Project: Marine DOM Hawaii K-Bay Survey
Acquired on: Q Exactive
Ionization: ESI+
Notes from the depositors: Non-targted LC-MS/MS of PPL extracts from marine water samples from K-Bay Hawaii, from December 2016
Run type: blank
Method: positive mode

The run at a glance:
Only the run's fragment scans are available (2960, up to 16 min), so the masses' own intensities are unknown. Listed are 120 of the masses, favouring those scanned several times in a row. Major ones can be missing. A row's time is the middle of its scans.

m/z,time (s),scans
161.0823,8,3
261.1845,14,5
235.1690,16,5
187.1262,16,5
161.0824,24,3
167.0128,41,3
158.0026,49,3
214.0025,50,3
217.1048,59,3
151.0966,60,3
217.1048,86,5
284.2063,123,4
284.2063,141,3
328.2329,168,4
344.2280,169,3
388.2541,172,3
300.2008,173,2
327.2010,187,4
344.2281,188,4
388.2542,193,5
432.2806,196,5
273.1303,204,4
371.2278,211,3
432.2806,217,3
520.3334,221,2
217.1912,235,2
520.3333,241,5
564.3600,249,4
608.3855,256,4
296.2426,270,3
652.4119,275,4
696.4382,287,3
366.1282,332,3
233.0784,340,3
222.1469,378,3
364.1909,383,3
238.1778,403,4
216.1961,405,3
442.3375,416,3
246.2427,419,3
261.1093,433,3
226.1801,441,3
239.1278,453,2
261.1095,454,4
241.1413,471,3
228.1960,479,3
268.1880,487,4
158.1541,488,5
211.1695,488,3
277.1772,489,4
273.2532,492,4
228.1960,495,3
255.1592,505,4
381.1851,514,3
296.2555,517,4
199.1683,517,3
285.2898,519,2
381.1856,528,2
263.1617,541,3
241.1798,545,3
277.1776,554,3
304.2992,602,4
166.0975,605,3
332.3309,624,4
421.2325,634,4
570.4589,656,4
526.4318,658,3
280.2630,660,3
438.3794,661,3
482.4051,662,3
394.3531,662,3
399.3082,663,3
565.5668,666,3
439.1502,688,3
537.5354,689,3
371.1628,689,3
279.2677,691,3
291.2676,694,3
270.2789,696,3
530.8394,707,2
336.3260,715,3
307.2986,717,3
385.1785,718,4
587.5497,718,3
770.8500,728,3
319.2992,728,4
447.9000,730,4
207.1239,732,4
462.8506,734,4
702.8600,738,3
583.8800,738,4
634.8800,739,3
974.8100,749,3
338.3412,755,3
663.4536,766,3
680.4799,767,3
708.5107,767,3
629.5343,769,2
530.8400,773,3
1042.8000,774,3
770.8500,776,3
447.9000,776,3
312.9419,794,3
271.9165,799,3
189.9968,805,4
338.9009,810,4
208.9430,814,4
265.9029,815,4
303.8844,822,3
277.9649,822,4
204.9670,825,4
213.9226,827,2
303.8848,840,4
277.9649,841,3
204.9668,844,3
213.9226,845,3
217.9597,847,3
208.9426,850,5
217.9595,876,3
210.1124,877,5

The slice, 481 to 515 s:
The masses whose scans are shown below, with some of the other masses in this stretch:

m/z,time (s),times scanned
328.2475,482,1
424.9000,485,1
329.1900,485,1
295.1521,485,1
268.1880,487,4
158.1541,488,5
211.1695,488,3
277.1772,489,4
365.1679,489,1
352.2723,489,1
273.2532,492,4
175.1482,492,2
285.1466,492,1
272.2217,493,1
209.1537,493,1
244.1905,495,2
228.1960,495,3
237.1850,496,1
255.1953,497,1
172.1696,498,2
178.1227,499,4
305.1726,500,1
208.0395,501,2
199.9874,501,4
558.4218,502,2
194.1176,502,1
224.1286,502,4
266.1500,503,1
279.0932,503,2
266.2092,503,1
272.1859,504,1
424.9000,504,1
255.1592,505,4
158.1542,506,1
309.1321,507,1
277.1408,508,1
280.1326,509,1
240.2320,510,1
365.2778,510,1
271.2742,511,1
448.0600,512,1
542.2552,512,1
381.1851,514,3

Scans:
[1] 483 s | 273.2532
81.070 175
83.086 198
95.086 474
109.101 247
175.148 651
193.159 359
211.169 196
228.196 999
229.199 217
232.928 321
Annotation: Neutral losses: C2H7N to 228.196. Small ions: 83.086 C6H11+.

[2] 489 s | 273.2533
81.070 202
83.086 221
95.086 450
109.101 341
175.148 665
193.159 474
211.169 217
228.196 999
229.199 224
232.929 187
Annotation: Neutral losses: C2H7N to 228.196. Small ions: 83.086 C6H11+. Formula candidates: C15H33N2O2+, score 0.09.

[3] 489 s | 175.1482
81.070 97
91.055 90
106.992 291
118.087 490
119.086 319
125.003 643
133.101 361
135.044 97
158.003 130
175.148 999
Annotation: Ion formula C13H19+; adduct and structure open.

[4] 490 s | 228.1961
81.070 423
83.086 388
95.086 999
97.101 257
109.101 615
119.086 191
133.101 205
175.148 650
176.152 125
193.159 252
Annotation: Ion formula C13H26NO2+; adduct and structure open. Confidence 1.00. Class: Fatty Acyls.
Peak formulas, by exact mass:
- 81.070: C6H9+ (C7H17NO2 lost)
- 83.086: C6H11+ (C7H15NO2 lost)
- 95.086: C7H11+ (C6H15NO2 lost)
- 97.101: C7H13+ (C6H13NO2 lost)
- 109.101: C8H13+ (C5H13NO2 lost)
- 119.086: C9H11+
- 133.101: C10H13+
- 175.148: C13H19+ (2 H2O + NH3 lost)
- 193.159: C13H21O+ (H2O + NH3 lost)

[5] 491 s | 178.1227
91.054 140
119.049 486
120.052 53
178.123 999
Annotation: Ion formula C11H16NO+; adduct and structure open. Confidence 1.00.
Peak formulas, by exact mass:
- 91.054: C7H7+ (C4H9NO lost)
- 119.049: C8H7O+ (C3H9N lost)
- 178.123: C11H16NO+ precursor

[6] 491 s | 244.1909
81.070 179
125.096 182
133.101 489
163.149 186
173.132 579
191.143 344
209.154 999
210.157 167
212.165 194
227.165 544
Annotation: Likely formula C13H22O3 ([M+NH4]+, ion C13H26NO3+). Confidence 0.93.
Chance of each structure for C13H22O3 [M+NH4]+:
- tridecane-2,7,12-trione, CC(=O)CCCCC(=O)CCCCC(C)=O 28%
- not listed 72%
Peak formulas, by exact mass:
- 81.070: C6H9+ (C7H17NO3 lost)
- 125.096: C8H13O+ (C5H13NO2 lost)
- 133.101: C10H13+
- 163.149: C12H19+
- 173.132: C13H17+
- 191.143: C13H19O+ (2 H2O + NH3 lost)
- 209.154: C13H21O2+ (H2O + NH3 lost)
- 212.165: C12H22NO2+ (CH4O lost)
- 227.165: C13H23O3+ (NH3 lost)

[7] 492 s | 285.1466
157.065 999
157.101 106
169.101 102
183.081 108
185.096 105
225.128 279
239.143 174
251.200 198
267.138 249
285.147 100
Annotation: Likely formula C16H22O3 ([M+Na]+, ion C16H22NaO3+). This ion alone may not settle the call. Confidence 0.77.
Peak formulas, by exact mass:
- 157.065: C11H9O+
- 157.101: C12H13+ (C4H9NaO3 lost)
- 169.101: C13H13+
- 183.081: C13H11O+
- 185.096: C13H13O+
- 225.128: C16H17O+
- 285.147: C16H22NaO3+ precursor

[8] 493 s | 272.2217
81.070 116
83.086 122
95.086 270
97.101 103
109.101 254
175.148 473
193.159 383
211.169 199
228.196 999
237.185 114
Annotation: Ion formula C15H30NO3+; adduct and structure open. Confidence 0.99.
Peak formulas, by exact mass:
- 81.070: C6H9+ (C9H21NO3 lost)
- 83.086: C6H11+ (C9H19NO3 lost)
- 95.086: C7H11+ (C8H19NO3 lost)
- 97.101: C7H13+ (C8H17NO3 lost)
- 109.101: C8H13+ (C7H17NO3 lost)
- 175.148: C13H19+
- 193.159: C13H21O+
- 211.169: C13H23O2+ (C2H7NO lost)
- 228.196: C13H26NO2+ (C2H4O lost)
- 237.185: C15H25O2+ (H2O + NH3 lost)

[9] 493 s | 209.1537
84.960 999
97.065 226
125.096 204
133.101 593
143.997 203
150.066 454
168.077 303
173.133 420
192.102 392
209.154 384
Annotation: Ion formula C13H21O2+; adduct and structure open. May be an in-source fragment.

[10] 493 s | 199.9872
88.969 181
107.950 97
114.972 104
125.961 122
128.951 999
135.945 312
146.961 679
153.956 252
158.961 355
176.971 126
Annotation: Likely inorganic or metal-containing ion. Confidence 0.80.

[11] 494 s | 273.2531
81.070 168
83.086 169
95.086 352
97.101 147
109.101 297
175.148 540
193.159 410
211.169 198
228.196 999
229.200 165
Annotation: Neutral losses: C2H7N to 228.196. Small ions: 97.101 C7H13+, 83.086 C6H11+. Formula candidates: C15H33N2O2+, score 0.11.

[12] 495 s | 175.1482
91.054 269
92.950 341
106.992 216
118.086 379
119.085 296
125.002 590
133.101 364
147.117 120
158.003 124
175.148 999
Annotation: Ion formula C13H19+; adduct and structure open. May be an in-source fragment.

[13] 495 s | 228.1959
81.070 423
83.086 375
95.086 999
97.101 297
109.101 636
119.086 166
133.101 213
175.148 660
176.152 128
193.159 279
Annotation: Ion formula C13H26NO2+; adduct and structure open. Confidence 1.00. Class: Fatty Acyls.
Peak formulas, by exact mass:
- 81.070: C6H9+ (C7H17NO2 lost)
- 83.086: C6H11+ (C7H15NO2 lost)
- 95.086: C7H11+ (C6H15NO2 lost)
- 97.101: C7H13+ (C6H13NO2 lost)
- 109.101: C8H13+ (C5H13NO2 lost)
- 119.086: C9H11+
- 133.101: C10H13+
- 175.148: C13H19+ (2 H2O + NH3 lost)
- 193.159: C13H21O+ (H2O + NH3 lost)

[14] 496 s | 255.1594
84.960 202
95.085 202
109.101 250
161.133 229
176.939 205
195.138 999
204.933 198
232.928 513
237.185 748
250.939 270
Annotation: Tentative composition C14H23O4+. Some main peaks are unassigned, so the spectrum may be mixed.

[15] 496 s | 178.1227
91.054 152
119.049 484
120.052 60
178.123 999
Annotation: Ion formula C11H16NO+; adduct and structure open. Confidence 1.00.
Peak formulas, by exact mass:
- 91.054: C7H7+ (C4H9NO lost)
- 119.049: C8H7O+ (C3H9N lost)
- 178.123: C11H16NO+ precursor

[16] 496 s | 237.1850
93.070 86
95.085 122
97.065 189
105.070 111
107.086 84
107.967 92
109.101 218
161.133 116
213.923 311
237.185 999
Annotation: Ion formula C15H25O2+; adduct and structure open. Confidence 1.00.
Peak formulas, by exact mass:
- 93.070: C7H9+ (C8H16O2 lost)
- 95.085: C7H11+ (C8H14O2 lost)
- 97.065: C6H9O+ (C9H16O lost)
- 105.070: C8H9+ (C7H16O2 lost)
- 107.086: C8H11+ (C7H14O2 lost)
- 109.101: C8H13+ (C7H12O2 lost)
- 161.133: C12H17+ (C3H8O2 lost)
- 237.185: C15H25O2+ precursor

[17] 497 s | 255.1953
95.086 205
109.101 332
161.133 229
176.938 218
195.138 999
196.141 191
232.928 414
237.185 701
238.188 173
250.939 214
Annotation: Ion formula C15H27O3+; adduct and structure open. Confidence 1.00.
Chance of each structure for C15H26O3 [M+H]+:
- CC1CC(O)C2C1CC1C(O)CC2(C)OC1(C)C 14%
- not listed 86%
Peak formulas, by exact mass:
- 95.086: C7H11+ (C8H16O3 lost)
- 109.101: C8H13+ (C7H14O3 lost)
- 161.133: C12H17+
- 195.138: C12H19O2+ (C3H8O lost)
- 237.185: C15H25O2+ (H2O lost)

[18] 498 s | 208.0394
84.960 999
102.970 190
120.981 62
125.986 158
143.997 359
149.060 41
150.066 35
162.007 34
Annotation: Reads as calcium adduct ion (CaC7H10N3O2+). Confidence 0.80.

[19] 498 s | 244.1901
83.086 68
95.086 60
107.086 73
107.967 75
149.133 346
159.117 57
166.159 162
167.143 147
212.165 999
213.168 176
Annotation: Likely formula C13H25NO3 ([M+H]+, ion C13H26NO3+). Confidence 0.96.
Peak formulas, by exact mass:
- 83.086: C6H11+ (C7H15NO3 lost)
- 95.086: C7H11+ (C6H15NO3 lost)
- 107.086: C8H11+
- 149.133: C11H17+
- 159.117: C12H15+
- 166.159: C11H20N+ (C2H6O3 lost)
- 167.143: C11H19O+ (C2H7NO2 lost)
- 212.165: C12H22NO2+ (CH4O lost)

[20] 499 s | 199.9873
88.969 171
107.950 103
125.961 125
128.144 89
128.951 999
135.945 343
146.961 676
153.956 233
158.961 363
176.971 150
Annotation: Likely inorganic or metal-containing ion. Confidence 0.80.

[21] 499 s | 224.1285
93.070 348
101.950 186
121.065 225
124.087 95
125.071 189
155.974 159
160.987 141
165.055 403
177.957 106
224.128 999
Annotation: Ion formula C12H18NO3+; adduct and structure open. Confidence 0.99.
Peak formulas, by exact mass:
- 93.070: C7H9+ (C5H9NO3 lost)
- 121.065: C8H9O+ (C4H9NO2 lost)
- 165.055: C9H9O3+ (C3H9N lost)
- 224.128: C12H18NO3+ precursor

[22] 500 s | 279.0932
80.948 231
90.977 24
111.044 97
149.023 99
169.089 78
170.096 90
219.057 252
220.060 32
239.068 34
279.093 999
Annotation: Ion formula C18H16OP+; adduct and structure open.

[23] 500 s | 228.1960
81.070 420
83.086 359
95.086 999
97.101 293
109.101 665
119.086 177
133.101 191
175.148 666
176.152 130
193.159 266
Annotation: Ion formula C13H26NO2+; adduct and structure open. Confidence 1.00. Class: Fatty Acyls.
Peak formulas, by exact mass:
- 81.070: C6H9+ (C7H17NO2 lost)
- 83.086: C6H11+ (C7H15NO2 lost)
- 95.086: C7H11+ (C6H15NO2 lost)
- 97.101: C7H13+ (C6H13NO2 lost)
- 109.101: C8H13+ (C5H13NO2 lost)
- 119.086: C9H11+
- 133.101: C10H13+
- 175.148: C13H19+ (2 H2O + NH3 lost)
- 193.159: C13H21O+ (H2O + NH3 lost)

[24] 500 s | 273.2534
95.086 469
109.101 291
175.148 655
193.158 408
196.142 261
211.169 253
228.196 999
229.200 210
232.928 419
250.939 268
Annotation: Neutral losses: C2H7N to 228.196. Small ions: 109.101 C8H13+.

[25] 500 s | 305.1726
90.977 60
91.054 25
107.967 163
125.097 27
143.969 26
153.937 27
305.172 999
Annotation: Ion formula C16H26NaO4+; adduct and structure open. This ion alone may not settle the call.

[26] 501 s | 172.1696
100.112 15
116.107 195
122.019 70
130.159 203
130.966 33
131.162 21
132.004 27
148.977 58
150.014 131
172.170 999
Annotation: Tentative composition C10H22NO+. Confidence 0.65.
Chance of each structure for C10H21NO [M+H]+:
- N,N-Dibutylacetamide, CCCCN(CCCC)C(C)=O 18%
- not listed 82%
Peak formulas, by exact mass:
- 100.112: C6H14N+ (C4H8O lost)
- 116.107: C6H14NO+ (C4H8 lost)
- 130.159: C8H20N+ (C2H2O lost)
- 172.170: C10H22NO+ precursor

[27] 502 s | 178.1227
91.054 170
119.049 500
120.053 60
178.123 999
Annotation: Ion formula C11H16NO+; adduct and structure open. Confidence 1.00.
Peak formulas, by exact mass:
- 91.054: C7H7+ (C4H9NO lost)
- 119.049: C8H7O+ (C3H9N lost)
- 178.123: C11H16NO+ precursor

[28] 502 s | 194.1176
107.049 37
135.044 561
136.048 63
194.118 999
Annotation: Ion formula C11H16NO2+; adduct and structure open. Confidence 0.99.
Peak formulas, by exact mass:
- 107.049: C7H7O+ (C4H9NO lost)
- 135.044: C8H7O2+ (C3H9N lost)
- 194.118: C11H16NO2+ precursor

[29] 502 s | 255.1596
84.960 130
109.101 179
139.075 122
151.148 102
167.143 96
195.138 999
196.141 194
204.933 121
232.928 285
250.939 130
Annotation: Likely formula C14H22O4 ([M+H]+, ion C14H23O4+). Confidence 0.89.
Peak formulas, by exact mass:
- 109.101: C8H13+ (C6H10O4 lost)
- 139.075: C8H11O2+ (C6H12O2 lost)
- 151.148: C11H19+ (C3H4O4 lost)
- 167.143: C11H19O+ (C3H4O3 lost)
- 195.138: C12H19O2+ (C2H4O2 lost)

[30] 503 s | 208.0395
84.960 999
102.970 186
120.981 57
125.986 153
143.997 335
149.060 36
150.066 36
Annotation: Reads as calcium adduct ion (CaC7H10N3O2+). Confidence 0.80.

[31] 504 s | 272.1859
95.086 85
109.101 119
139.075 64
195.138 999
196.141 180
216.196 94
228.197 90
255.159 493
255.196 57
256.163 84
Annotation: Elutes with scan 29, and together they fit one molecule, C14H22O4, as [M+H]+ there and [M+NH4]+ here. So this ion is probably C14H26NO4+.
Peak formulas, by exact mass:
- 95.086: C7H11+ (C7H15NO4 lost)
- 109.101: C8H13+ (C6H13NO4 lost)
- 139.075: C8H11O2+ (C6H15NO2 lost)
- 195.138: C12H19O2+ (C2H7NO2 lost)
- 216.196: C12H26NO2+ (C2O2 lost)
- 228.197: C13H26NO2+ (CO2 lost)
- 255.159: C14H23O4+ (NH3 lost)

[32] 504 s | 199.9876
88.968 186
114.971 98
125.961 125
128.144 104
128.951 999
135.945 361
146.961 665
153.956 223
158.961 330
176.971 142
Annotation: Likely inorganic or metal-containing ion. Confidence 0.80.

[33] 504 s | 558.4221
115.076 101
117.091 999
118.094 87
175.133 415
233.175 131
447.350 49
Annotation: Tentatively PPG (9), CC(O)COC(C)COC(C)COC(C)COC(C)COC(C)COC(C)COC(C)COC(C)CO (C27H56O10, [M+NH4]+). Confidence 0.66. Class: Organooxygen compounds.
Chance of each structure for C27H56O10 [M+NH4]+:
- PPG (9), CC(O)COC(C)COC(C)COC(C)COC(C)COC(C)COC(C)COC(C)COC(C)CO 66%
- not listed 34%
Peak formulas, by exact mass:
- 115.076: C6H11O2+
- 117.091: C6H13O2+
- 175.133: C9H19O3+
- 233.175: C12H25O4+

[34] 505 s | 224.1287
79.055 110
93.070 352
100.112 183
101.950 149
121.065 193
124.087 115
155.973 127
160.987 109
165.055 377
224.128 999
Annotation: Ion formula C12H18NO3+; adduct and structure open. Confidence 0.99.
Peak formulas, by exact mass:
- 79.055: C6H7+ (C6H11NO3 lost)
- 93.070: C7H9+ (C5H9NO3 lost)
- 100.112: C6H14N+ (C6H4O3 lost)
- 121.065: C8H9O+ (C4H9NO2 lost)
- 165.055: C9H9O3+ (C3H9N lost)
- 224.128: C12H18NO3+ precursor

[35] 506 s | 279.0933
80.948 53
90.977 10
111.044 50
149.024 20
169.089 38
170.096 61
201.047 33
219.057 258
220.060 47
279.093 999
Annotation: Tentative composition C18H16OP+.

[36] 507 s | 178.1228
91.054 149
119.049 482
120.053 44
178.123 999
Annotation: Ion formula C11H16NO+; adduct and structure open. Confidence 1.00.
Peak formulas, by exact mass:
- 91.054: C7H7+ (C4H9NO lost)
- 119.049: C8H7O+ (C3H9N lost)
- 178.123: C11H16NO+ precursor

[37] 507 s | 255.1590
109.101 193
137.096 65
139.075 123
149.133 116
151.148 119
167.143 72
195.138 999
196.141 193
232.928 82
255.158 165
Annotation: Likely formula C14H22O4 ([M+H]+, ion C14H23O4+). Confidence 0.89.
Peak formulas, by exact mass:
- 109.101: C8H13+ (C6H10O4 lost)
- 137.096: C9H13O+ (C5H10O3 lost)
- 139.075: C8H11O2+ (C6H12O2 lost)
- 149.133: C11H17+ (C3H6O4 lost)
- 151.148: C11H19+ (C3H4O4 lost)
- 167.143: C11H19O+ (C3H4O3 lost)
- 195.138: C12H19O2+ (C2H4O2 lost)
- 255.158: C14H23O4+ precursor

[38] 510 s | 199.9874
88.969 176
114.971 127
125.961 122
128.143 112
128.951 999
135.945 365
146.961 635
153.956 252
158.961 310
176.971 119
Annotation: Likely inorganic or metal-containing ion. Confidence 0.80.

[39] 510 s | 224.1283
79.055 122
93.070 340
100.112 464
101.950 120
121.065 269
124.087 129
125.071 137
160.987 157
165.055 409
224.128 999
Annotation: Ion formula C12H18NO3+; adduct and structure open. Confidence 0.99.
Peak formulas, by exact mass:
- 79.055: C6H7+ (C6H11NO3 lost)
- 93.070: C7H9+ (C5H9NO3 lost)
- 100.112: C6H14N+ (C6H4O3 lost)
- 121.065: C8H9O+ (C4H9NO2 lost)
- 165.055: C9H9O3+ (C3H9N lost)
- 224.128: C12H18NO3+ precursor

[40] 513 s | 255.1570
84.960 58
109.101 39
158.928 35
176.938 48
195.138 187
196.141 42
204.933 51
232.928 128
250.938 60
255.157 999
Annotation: Not annotated.

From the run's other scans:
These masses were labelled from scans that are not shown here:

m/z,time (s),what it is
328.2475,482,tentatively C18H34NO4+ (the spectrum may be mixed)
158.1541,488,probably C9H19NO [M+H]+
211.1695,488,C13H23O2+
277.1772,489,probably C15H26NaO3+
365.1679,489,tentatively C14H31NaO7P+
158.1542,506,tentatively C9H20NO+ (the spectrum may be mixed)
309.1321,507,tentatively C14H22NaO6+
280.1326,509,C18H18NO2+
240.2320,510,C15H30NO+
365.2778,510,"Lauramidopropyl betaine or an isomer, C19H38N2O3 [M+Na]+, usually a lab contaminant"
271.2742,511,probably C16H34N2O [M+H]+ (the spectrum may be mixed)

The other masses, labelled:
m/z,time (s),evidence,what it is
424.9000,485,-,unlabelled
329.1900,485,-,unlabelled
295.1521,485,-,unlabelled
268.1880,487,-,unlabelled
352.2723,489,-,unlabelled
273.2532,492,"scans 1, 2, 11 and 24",unlabelled
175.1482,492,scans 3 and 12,probably C13H19+
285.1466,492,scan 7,probably C16H22O3 [M+Na]+
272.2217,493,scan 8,C15H30NO3+
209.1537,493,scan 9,probably C13H21O2+
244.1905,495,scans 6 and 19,probably C13H22O3 [M+NH4]+
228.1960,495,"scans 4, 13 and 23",C13H26NO2+
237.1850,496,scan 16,C15H25O2+
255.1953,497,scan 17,C15H27O3+
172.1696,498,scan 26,tentatively C10H22NO+
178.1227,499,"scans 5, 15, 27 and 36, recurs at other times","C11H16NO+ (perhaps background, or a peak's tail)"
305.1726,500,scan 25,probably C16H26NaO4+
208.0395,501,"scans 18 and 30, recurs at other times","probably a calcium adduct ion (perhaps background, or a peak's tail)"
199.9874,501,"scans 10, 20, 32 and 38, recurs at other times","probably an inorganic or metal-containing ion (perhaps background, or a peak's tail)"
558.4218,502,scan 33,"tentatively PPG (9), C27H56O10 [M+NH4]+, usually a lab contaminant"
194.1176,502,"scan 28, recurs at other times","C11H16NO2+ (perhaps background, or a peak's tail)"
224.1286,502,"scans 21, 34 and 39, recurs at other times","C12H18NO3+ (perhaps background, or a peak's tail)"
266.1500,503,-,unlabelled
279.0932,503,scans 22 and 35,probably C18H16OP+
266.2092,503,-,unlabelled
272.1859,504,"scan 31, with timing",probably [M+NH4]+ of the molecule that gives 255.1592 (C14H22O4)
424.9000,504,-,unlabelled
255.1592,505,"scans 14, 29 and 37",probably C14H22O4 [M+H]+
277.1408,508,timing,probably [M+Na]+ of the molecule that gives 255.1592 (C14H22O4)
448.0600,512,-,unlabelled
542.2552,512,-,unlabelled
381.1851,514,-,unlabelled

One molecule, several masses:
- At 505 s, 3 masses probably come from one molecule, C14H22O4: 255.1592 [M+H]+, 277.1408 [M+Na]+ and 272.1859 [M+NH4]+.